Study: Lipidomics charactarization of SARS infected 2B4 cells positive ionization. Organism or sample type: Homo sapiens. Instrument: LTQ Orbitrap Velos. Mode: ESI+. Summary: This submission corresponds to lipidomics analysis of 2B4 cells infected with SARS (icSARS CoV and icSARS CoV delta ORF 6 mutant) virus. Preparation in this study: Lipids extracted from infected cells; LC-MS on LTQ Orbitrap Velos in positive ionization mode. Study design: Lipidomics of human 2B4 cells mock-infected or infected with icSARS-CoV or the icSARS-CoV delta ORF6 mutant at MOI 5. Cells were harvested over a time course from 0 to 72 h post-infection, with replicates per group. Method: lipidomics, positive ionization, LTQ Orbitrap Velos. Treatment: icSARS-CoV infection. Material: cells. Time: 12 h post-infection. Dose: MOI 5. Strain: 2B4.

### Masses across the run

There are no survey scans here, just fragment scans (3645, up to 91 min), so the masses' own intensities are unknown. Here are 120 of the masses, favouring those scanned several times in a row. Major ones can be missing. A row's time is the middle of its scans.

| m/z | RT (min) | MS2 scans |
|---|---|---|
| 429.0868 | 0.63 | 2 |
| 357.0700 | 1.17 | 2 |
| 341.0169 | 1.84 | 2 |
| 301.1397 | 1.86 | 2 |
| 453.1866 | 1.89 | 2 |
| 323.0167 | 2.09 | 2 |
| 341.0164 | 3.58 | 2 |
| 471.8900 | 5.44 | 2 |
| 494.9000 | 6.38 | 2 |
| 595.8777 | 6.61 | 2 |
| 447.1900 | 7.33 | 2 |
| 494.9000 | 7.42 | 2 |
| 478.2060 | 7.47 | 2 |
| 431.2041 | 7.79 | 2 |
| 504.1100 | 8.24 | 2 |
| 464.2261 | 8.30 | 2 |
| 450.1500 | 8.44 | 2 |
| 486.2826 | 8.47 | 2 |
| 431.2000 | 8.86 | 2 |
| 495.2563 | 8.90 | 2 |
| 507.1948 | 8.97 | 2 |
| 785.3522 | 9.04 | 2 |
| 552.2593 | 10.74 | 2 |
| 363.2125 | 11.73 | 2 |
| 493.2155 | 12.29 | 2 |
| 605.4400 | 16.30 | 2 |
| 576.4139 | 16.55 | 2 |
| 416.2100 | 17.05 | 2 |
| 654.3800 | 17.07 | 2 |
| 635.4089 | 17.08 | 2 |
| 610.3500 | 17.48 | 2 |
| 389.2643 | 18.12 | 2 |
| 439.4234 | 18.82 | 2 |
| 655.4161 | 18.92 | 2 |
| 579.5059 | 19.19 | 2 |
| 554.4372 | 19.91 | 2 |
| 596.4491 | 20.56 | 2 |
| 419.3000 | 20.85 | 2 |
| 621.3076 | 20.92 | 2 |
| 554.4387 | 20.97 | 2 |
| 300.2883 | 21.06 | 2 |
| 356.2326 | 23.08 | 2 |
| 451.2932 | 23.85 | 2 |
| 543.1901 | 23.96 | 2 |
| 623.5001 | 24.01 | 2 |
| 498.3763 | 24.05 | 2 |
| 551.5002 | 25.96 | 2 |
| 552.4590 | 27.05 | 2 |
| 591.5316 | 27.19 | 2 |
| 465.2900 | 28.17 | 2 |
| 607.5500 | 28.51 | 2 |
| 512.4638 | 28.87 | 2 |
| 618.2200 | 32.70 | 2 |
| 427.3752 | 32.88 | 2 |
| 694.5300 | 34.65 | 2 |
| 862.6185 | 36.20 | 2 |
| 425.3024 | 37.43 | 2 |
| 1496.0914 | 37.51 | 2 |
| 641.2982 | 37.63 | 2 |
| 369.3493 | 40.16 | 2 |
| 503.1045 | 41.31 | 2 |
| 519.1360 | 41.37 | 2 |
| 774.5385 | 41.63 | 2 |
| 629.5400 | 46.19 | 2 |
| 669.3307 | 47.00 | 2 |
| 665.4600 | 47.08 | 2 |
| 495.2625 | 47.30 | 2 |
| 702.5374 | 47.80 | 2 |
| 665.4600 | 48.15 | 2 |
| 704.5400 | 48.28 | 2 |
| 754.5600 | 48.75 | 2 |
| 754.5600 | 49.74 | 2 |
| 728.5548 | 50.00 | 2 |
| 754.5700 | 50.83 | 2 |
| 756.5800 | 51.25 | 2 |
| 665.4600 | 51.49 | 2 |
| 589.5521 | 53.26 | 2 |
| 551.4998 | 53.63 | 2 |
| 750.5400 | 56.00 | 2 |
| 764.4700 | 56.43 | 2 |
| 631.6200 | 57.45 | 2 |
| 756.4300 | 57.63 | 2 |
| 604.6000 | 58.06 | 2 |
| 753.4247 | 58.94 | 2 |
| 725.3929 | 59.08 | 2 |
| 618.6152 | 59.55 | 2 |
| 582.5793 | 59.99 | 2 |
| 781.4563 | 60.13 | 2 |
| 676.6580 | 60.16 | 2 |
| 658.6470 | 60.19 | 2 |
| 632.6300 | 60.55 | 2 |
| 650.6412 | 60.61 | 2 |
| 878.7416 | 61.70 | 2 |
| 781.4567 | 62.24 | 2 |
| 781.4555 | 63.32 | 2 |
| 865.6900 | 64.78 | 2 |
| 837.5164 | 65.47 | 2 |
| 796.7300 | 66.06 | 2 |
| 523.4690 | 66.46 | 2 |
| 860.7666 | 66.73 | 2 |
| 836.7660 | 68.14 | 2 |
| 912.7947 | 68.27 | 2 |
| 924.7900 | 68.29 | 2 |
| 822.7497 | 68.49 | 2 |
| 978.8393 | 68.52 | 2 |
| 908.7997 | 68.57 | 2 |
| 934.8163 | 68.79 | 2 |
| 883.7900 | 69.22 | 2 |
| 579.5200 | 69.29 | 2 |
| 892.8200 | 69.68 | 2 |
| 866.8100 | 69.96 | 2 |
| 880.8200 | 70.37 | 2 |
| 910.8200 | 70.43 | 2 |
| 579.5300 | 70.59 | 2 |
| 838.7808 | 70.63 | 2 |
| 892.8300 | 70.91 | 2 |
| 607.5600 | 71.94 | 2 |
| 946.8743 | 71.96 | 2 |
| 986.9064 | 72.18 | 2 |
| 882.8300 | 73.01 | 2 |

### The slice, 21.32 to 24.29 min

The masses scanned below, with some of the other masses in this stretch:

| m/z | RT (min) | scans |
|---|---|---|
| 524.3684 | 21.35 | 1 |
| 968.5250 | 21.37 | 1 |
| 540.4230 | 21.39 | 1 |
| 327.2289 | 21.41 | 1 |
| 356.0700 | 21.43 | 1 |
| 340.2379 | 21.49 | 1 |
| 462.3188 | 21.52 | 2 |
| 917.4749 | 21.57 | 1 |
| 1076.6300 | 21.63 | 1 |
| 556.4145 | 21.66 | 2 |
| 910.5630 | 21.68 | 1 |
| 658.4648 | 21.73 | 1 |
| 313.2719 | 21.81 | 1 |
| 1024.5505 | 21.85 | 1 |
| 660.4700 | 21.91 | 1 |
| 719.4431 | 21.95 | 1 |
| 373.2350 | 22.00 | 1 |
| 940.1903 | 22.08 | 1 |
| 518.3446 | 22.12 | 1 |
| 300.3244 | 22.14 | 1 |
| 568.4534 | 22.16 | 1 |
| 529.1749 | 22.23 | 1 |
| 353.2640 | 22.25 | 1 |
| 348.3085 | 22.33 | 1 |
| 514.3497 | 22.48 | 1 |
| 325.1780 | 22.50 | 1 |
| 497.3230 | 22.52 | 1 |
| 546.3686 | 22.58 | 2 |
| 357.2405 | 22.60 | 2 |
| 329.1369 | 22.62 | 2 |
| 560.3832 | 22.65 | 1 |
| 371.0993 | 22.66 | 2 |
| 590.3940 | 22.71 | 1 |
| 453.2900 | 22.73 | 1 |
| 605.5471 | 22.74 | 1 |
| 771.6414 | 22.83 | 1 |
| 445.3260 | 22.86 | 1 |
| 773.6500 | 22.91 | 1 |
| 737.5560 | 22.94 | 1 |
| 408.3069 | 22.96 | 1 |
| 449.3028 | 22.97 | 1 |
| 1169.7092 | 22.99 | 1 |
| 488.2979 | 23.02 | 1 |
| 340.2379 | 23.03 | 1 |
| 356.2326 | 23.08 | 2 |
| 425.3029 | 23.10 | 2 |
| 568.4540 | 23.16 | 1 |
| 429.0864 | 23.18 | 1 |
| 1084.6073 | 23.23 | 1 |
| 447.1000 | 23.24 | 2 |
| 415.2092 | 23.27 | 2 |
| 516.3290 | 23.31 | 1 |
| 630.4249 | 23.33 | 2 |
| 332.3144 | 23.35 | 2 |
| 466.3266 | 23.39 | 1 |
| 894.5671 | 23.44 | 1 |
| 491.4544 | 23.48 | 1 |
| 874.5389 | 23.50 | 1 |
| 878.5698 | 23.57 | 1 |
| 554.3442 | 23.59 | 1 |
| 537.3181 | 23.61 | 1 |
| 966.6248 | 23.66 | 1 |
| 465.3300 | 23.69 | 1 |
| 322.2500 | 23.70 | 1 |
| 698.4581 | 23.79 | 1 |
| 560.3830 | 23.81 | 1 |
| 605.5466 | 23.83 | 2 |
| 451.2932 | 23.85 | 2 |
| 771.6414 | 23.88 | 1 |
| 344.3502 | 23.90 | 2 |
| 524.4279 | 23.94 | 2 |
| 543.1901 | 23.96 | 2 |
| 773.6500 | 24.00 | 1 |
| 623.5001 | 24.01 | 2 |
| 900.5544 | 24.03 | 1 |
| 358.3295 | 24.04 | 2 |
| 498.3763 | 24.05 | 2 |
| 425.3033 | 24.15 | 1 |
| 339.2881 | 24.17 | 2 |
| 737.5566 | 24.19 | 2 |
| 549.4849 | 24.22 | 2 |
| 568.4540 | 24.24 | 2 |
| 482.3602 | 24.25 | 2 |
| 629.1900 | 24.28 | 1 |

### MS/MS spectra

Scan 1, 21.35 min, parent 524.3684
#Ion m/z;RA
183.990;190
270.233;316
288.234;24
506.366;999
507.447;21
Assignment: Ion formula C26H55NO7P+; adduct and structure open. Much of the strong signal is not assigned to this ion.

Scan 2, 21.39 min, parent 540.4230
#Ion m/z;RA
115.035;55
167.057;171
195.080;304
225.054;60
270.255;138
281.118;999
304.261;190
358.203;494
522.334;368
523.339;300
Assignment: Best ion formula, uncertain: C31H58NO6+.

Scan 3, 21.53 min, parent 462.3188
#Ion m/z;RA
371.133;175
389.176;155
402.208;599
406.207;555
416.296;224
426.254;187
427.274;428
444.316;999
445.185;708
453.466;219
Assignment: Best ion formula, uncertain: C27H44NO5+. Much of the strong signal is not assigned to this ion.

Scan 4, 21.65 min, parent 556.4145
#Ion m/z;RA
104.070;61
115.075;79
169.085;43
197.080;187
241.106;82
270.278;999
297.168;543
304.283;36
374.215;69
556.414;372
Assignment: By mass alone: 115.075 C6H11O2+, 104.070 C4H10NO2+. No formula scored well. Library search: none.

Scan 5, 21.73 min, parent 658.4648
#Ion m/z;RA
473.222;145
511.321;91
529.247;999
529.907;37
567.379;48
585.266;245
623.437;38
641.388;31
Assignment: Ion formula C39H64NO7+; adduct and structure open. A better scan would help confirm this. Much of the strong signal is not assigned to this ion.

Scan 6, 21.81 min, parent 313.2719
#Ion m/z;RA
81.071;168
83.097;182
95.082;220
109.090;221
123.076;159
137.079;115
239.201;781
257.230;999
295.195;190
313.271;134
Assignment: Ion formula C19H37O3+; adduct and structure open. A better scan would help confirm this. Much of the strong signal is not assigned to this ion.

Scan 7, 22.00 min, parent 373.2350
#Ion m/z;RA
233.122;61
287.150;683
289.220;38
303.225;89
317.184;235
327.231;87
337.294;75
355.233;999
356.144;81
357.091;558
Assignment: Best ion formula, uncertain: C23H33O4+. A better scan would help confirm this. Much of the strong signal is not assigned to this ion.

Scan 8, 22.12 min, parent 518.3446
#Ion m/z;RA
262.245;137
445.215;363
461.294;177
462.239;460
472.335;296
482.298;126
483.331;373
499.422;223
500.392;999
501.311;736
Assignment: Best ion formula, uncertain: C30H48NO6+.

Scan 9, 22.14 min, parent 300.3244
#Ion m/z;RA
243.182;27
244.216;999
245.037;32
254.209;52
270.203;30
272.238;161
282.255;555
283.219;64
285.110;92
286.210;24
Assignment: Ion formula C19H42NO+; adduct and structure open. A better scan would help confirm this. Much of the strong signal is not assigned to this ion.

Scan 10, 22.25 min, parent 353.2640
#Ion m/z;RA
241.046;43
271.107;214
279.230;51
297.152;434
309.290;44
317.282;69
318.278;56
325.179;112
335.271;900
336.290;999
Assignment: Ion formula C19H38NaO4+; adduct and structure open. Another ion of the same compound would help confirm this. Much of the strong signal is not assigned to this ion.

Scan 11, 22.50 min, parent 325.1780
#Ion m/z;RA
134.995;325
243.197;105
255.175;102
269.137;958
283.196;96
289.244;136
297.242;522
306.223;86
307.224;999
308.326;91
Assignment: Best ion formula, uncertain: C21H25O3+. A better scan would help confirm this. Much of the strong signal is not assigned to this ion.

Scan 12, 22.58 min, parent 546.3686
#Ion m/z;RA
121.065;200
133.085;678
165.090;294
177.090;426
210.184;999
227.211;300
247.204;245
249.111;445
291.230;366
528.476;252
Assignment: By mass alone: 133.085 C6H13O3+, 121.065 C8H9O+. No formula scored well. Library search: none.

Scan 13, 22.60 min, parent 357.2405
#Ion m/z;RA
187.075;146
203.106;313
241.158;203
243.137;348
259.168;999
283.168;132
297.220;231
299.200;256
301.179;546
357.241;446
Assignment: Ion formula C23H33O3+; adduct and structure open. (p = 0.99).
Fragment ions:
187.075 = C12H11O2+
203.106 = C13H15O2+
241.158 = C17H21O+
243.137 = C16H19O2+
259.168 = C17H23O2+ loss of C6H10O
283.168 = C19H23O2+ loss of C4H10O
297.220 = C21H29O+ loss of C2H4O2
299.200 = C20H27O2+ loss of C3H6O
301.179 = C19H25O3+ loss of C4H8
357.241 = C23H33O3+ (precursor)

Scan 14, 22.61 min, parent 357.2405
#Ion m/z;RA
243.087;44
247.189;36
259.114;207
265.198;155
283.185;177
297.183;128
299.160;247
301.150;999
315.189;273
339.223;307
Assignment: Ion formula C23H33O3+; adduct and structure open. A better scan would help confirm this. Much of the strong signal is not assigned to this ion.

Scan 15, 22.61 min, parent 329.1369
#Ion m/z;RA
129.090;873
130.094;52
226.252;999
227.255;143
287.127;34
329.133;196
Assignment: Best ion formula, uncertain: C19H21O5+. A better scan would help confirm this.

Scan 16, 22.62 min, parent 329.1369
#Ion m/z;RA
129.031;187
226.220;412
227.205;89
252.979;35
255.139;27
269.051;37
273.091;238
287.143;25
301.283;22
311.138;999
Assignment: Best ion formula, uncertain: C19H21O5+. A better scan would help confirm this. Much of the strong signal is not assigned to this ion.

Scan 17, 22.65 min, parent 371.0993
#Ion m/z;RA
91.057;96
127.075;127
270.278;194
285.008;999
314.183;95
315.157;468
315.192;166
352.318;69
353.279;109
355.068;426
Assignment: By mass alone: 127.075 C7H11O2+. No formula scored well. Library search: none.

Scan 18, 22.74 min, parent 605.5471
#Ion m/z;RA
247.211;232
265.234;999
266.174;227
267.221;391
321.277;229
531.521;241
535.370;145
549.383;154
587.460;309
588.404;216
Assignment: Ion formula C39H73O4+; adduct and structure open. A better scan would help confirm this.

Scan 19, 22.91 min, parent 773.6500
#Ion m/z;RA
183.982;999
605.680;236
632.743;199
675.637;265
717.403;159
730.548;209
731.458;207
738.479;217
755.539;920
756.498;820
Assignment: Ion formula C44H90N2O6P+; adduct and structure open. A better scan would help confirm this. Much of the strong signal is not assigned to this ion.

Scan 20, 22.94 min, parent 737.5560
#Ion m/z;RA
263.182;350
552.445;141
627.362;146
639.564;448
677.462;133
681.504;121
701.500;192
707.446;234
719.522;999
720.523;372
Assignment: Best ion formula, uncertain: C42H78N2O6P+. A better scan would help confirm this.

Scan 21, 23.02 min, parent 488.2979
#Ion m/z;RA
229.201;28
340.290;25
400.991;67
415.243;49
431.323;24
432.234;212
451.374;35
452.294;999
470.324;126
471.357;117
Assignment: Best ion formula, uncertain: C28H42NO6+. A better scan would help confirm this. Much of the strong signal is not assigned to this ion.

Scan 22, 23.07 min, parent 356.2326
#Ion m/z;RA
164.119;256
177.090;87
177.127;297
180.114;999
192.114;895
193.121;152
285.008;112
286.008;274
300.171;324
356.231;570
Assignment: Losses from the precursor: C4H8 to 300.171. Tentative formulas, best first: C19H35NO3P+ 0.09. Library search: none.

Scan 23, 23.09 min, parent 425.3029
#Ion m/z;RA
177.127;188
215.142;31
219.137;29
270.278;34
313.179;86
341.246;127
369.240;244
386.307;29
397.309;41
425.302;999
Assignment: Ion formula C28H41O3+; adduct and structure open. (p = 0.94).
Fragment ions:
177.127 = C12H17O+
215.142 = C15H19O+
219.137 = C14H19O2+
313.179 = C20H25O3+
341.246 = C23H33O2+ loss of C5H8O
369.240 = C24H33O3+ loss of C4H8
397.309 = C27H41O2+ loss of CO
425.302 = C28H41O3+ (precursor)

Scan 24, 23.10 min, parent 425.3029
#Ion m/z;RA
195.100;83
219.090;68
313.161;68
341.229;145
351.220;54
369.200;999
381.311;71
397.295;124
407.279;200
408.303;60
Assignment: Ion formula C28H41O3+; adduct and structure open. A better scan would help confirm this. Much of the strong signal is not assigned to this ion.

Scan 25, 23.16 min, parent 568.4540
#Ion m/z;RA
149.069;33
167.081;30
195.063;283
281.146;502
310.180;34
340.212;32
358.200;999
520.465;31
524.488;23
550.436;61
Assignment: Best ion formula, uncertain: C33H62NO6+. A better scan would help confirm this. Much of the strong signal is not assigned to this ion.

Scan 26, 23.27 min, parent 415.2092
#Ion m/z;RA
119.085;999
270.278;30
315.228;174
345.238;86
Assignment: Best ion formula, uncertain: C24H31O6+. (p = 0.58).
Structure candidates for C24H30O6 [M+H]+, most likely first:
Dimethyldibenzylidene sorbitol, Cc1ccc(C2OC3COC(c4ccc(C)c(C)c4)OC3C(C(O)CO)O2)cc1C (17%)
CCc1ccc(C2OC3COC(c4ccc(CC)cc4)OC3C(C(O)CO)O2)cc1 (7%)
not listed (76%)
Fragment ions:
119.085 = C9H11+

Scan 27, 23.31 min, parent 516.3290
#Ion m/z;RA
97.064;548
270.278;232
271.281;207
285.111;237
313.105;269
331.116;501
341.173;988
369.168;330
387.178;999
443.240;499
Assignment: Ion formula C30H46NO6+; adduct and structure open. (p = 0.92).
Fragment ions:
97.064 = C6H9O+
270.278 = C17H36NO+
285.111 = C17H17O4+
331.116 = C18H19O6+
341.173 = C21H25O4+
387.178 = C22H27O6+
443.240 = C26H35O6+ loss of C4H11N

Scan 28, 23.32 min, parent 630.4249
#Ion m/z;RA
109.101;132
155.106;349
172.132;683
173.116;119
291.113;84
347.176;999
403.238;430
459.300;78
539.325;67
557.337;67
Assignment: Best ion formula, uncertain: C37H61NO5P+. (p = 0.66).
Fragment ions:
109.101 = C8H13+
155.106 = C9H15O2+
172.132 = C9H18NO2+
291.113 = C16H20O3P+
347.176 = C20H28O3P+
403.238 = C24H36O3P+
459.300 = C28H44O3P+
557.337 = C33H50O5P+ loss of C4H11N

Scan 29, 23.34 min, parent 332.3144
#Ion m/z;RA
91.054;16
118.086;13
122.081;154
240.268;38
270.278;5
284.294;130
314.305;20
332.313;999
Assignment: Best ion formula, uncertain: C19H42NO3+. (p = 0.62).
Fragment ions:
91.054 = C7H7+
118.086 = C5H12NO2+
122.081 = C4H12NO3+
240.268 = C16H34N+ loss of C3H8O3
284.294 = C18H38NO+ loss of CH4O2
314.305 = C19H40NO2+ loss of H2O
332.313 = C19H42NO3+ (precursor)

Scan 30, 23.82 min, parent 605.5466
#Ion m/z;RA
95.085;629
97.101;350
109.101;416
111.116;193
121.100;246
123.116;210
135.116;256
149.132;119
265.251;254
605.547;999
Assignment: Likely formula C39H74O5 ([M+H-H2O]+, ion C39H73O4+). (p = 0.95). Likely class: Glycerolipids.
Fragment ions:
95.085 = C7H11+
97.101 = C7H13+
109.101 = C8H13+
111.116 = C8H15+
121.100 = C9H13+
123.116 = C9H15+
135.116 = C10H15+
149.132 = C11H17+
265.251 = C18H33O+
605.547 = C39H73O4+ (precursor)

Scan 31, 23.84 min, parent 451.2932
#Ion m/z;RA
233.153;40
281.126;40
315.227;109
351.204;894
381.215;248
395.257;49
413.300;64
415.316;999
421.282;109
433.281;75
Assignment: Losses from the precursor: CH2O to 421.282, HCl to 415.316. No formula scored well. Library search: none.

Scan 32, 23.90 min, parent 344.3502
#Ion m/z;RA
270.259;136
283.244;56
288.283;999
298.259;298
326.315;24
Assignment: Ion formula C21H46NO2+; adduct and structure open. A better scan would help confirm this. Much of the strong signal is not assigned to this ion.

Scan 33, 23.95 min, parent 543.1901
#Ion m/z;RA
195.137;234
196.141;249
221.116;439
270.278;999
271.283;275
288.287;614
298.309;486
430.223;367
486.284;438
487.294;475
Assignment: No formula scored well. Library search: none.

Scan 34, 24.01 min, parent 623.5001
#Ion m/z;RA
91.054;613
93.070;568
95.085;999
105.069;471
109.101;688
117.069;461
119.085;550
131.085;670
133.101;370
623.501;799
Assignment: Likely formula C41H68O5 ([M+H-H2O]+, ion C41H67O4+). (p = 0.96). Likely class: Glycerolipids.
Fragment ions:
91.054 = C7H7+
93.070 = C7H9+
95.085 = C7H11+
105.069 = C8H9+
109.101 = C8H13+
117.069 = C9H9+
119.085 = C9H11+
131.085 = C10H11+
133.101 = C10H13+
623.501 = C41H67O4+ (precursor)

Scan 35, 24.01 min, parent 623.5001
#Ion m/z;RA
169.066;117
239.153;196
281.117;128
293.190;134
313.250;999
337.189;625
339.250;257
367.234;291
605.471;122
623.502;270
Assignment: Ion formula C41H67O4+; adduct and structure open. A better scan would help confirm this.

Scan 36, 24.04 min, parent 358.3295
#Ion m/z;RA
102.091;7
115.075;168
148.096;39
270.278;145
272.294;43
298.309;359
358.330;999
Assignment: Ion formula C21H44NO3+; adduct and structure open. (p = 0.98).
Fragment ions:
115.075 = C6H11O2+
148.096 = C6H14NO3+
270.278 = C17H36NO+ loss of C4H8O2
272.294 = C17H38NO+ loss of C4H6O2
298.309 = C19H40NO+ loss of C2H4O2
358.330 = C21H44NO3+ (precursor)

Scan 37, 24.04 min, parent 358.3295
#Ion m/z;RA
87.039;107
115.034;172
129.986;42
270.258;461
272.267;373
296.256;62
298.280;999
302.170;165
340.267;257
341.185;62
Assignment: Ion formula C21H44NO3+; adduct and structure open. A better scan would help confirm this. Much of the strong signal is not assigned to this ion.

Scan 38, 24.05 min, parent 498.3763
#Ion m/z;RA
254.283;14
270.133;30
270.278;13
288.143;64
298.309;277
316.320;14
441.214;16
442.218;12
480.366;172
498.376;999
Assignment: Ion C28H52NO6+; neutral C28H51NO6, RDBE 4; structure open.
Fragment ions:
254.283 = C17H36N+
270.133 = C13H20NO5+
270.278 = C17H36NO+
288.143 = C13H22NO6+
298.309 = C19H40NO+
316.320 = C19H42NO2+
480.366 = C28H50NO5+ loss of H2O
498.376 = C28H52NO6+ (precursor)

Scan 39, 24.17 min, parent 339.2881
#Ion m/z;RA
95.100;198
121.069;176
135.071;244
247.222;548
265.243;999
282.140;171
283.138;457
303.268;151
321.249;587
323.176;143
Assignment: Ion formula C21H39O3+; adduct and structure open. A better scan would help confirm this. Much of the strong signal is not assigned to this ion.

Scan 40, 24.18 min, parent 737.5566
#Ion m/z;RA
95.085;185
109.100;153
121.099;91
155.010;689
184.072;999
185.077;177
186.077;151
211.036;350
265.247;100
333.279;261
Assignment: Probably SM 37:5;O2, C42H77N2O6P, as [M+H]+. (p = 0.72).
Fragment ions:
95.085 = C7H11+
109.100 = C8H13+
155.010 = C3H8O5P+
184.072 = C5H15NO4P+
211.036 = C6H12O6P+
333.279 = C22H37O2+

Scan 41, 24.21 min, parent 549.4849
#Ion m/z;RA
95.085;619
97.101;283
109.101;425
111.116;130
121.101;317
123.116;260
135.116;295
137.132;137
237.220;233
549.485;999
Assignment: Ion formula C35H65O4+; adduct and structure open. (p = 0.99).
Fragment ions:
95.085 = C7H11+
97.101 = C7H13+
109.101 = C8H13+
111.116 = C8H15+
121.101 = C9H13+
123.116 = C9H15+
135.116 = C10H15+
137.132 = C10H17+
237.220 = C16H29O+
549.485 = C35H65O4+ (precursor)

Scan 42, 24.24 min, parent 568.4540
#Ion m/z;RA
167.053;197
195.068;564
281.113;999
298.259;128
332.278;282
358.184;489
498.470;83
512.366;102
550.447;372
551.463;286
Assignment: Best ion formula, uncertain: C33H62NO6+. A better scan would help confirm this.

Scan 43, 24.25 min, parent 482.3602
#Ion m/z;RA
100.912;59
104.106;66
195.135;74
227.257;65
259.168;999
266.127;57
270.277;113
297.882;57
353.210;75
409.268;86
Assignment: By mass alone: 104.106 C5H14NO+. Tentative formulas, best first: C31H48NO3+ 0.28. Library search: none.

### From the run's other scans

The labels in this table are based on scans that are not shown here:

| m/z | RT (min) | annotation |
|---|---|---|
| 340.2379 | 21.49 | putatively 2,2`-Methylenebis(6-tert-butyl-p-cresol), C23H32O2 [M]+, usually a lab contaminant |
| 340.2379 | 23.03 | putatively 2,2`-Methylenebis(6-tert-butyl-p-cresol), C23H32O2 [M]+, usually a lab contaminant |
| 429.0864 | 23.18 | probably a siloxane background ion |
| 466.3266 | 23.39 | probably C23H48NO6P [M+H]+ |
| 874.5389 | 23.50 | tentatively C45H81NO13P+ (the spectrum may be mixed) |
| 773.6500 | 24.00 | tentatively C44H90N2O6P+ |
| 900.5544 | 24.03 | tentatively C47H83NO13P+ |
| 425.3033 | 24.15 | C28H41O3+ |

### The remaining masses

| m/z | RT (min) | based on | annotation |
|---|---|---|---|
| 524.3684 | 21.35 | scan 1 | probably C26H55NO7P+ (the spectrum may be mixed) |
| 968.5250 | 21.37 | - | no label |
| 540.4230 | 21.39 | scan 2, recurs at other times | tentatively C31H58NO6+ (perhaps background, or a peak's tail) |
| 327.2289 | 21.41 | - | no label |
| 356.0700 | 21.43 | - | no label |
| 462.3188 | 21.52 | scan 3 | tentatively C27H44NO5+ (the spectrum may be mixed) |
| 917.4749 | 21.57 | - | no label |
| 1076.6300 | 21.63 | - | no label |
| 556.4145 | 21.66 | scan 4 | no label |
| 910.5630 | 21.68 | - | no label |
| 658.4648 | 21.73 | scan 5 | probably C39H64NO7+ (the spectrum may be mixed) |
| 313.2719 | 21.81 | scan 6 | probably C19H37O3+ (the spectrum may be mixed) |
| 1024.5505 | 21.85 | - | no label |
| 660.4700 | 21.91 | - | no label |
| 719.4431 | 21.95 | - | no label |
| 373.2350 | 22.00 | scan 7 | tentatively C23H33O4+ (the spectrum may be mixed) |
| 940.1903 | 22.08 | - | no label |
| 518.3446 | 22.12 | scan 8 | tentatively C30H48NO6+ |
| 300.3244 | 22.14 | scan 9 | probably C19H42NO+ (the spectrum may be mixed) |
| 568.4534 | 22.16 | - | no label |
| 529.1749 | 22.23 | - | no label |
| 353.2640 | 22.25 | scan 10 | probably C19H38NaO4+ (the spectrum may be mixed) |
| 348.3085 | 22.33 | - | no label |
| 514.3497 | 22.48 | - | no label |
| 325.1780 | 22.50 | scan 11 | tentatively C21H25O3+ (the spectrum may be mixed) |
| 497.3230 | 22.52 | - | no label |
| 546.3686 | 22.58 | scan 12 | no label |
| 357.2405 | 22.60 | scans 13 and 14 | C23H33O3+ |
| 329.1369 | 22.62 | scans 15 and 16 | tentatively C19H21O5+ |
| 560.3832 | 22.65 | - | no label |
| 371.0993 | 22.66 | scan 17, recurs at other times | no label (perhaps background, or a peak's tail) |
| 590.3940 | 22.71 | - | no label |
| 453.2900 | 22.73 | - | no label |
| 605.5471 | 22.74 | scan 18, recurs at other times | probably C39H73O4+ (perhaps background, or a peak's tail) |
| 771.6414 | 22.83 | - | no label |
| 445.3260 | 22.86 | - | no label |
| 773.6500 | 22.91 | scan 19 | probably C44H90N2O6P+ (the spectrum may be mixed) |
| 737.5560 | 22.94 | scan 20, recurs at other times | tentatively C42H78N2O6P+ (perhaps background, or a peak's tail) |
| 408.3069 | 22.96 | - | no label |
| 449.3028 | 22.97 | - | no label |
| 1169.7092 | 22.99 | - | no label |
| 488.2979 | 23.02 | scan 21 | tentatively C28H42NO6+ (the spectrum may be mixed) |
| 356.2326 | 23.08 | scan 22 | no label |
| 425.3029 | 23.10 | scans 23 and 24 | C28H41O3+ |
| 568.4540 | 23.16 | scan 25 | tentatively C33H62NO6+ (the spectrum may be mixed) |
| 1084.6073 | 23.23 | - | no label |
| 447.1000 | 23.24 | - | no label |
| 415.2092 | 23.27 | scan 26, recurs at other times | tentatively C24H31O6+ (perhaps background, or a peak's tail) |
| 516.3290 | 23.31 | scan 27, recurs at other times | C30H46NO6+ (perhaps background, or a peak's tail) |
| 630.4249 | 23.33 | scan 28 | tentatively C37H61NO5P+ |
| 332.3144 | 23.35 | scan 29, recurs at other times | tentatively C19H42NO3+ (perhaps background, or a peak's tail) |
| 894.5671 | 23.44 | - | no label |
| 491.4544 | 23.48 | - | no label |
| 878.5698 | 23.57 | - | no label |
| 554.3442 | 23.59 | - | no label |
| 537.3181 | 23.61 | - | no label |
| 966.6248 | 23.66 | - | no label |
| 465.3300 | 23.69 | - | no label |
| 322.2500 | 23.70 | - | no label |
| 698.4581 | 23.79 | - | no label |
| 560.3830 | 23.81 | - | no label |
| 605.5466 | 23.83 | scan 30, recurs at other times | probably C39H74O5 [M+H-H2O]+ (perhaps background, or a peak's tail) |
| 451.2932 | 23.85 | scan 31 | no label |
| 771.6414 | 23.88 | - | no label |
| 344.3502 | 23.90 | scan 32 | probably C21H46NO2+ (the spectrum may be mixed) |
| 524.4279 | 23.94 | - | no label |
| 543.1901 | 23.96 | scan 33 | no label |
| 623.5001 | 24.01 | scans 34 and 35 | probably C41H68O5 [M+H-H2O]+ |
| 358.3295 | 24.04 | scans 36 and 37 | C21H44NO3+ |
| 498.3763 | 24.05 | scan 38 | C28H52NO6+ |
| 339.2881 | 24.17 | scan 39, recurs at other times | probably C21H39O3+ (the spectrum may be mixed) (perhaps background, or a peak's tail) |
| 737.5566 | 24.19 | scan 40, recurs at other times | likely SM 37:5;O2, C42H77N2O6P [M+H]+ (perhaps background, or a peak's tail) |
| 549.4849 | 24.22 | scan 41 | C35H65O4+ |
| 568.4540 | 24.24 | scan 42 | tentatively C33H62NO6+ |
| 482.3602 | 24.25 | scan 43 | no label |
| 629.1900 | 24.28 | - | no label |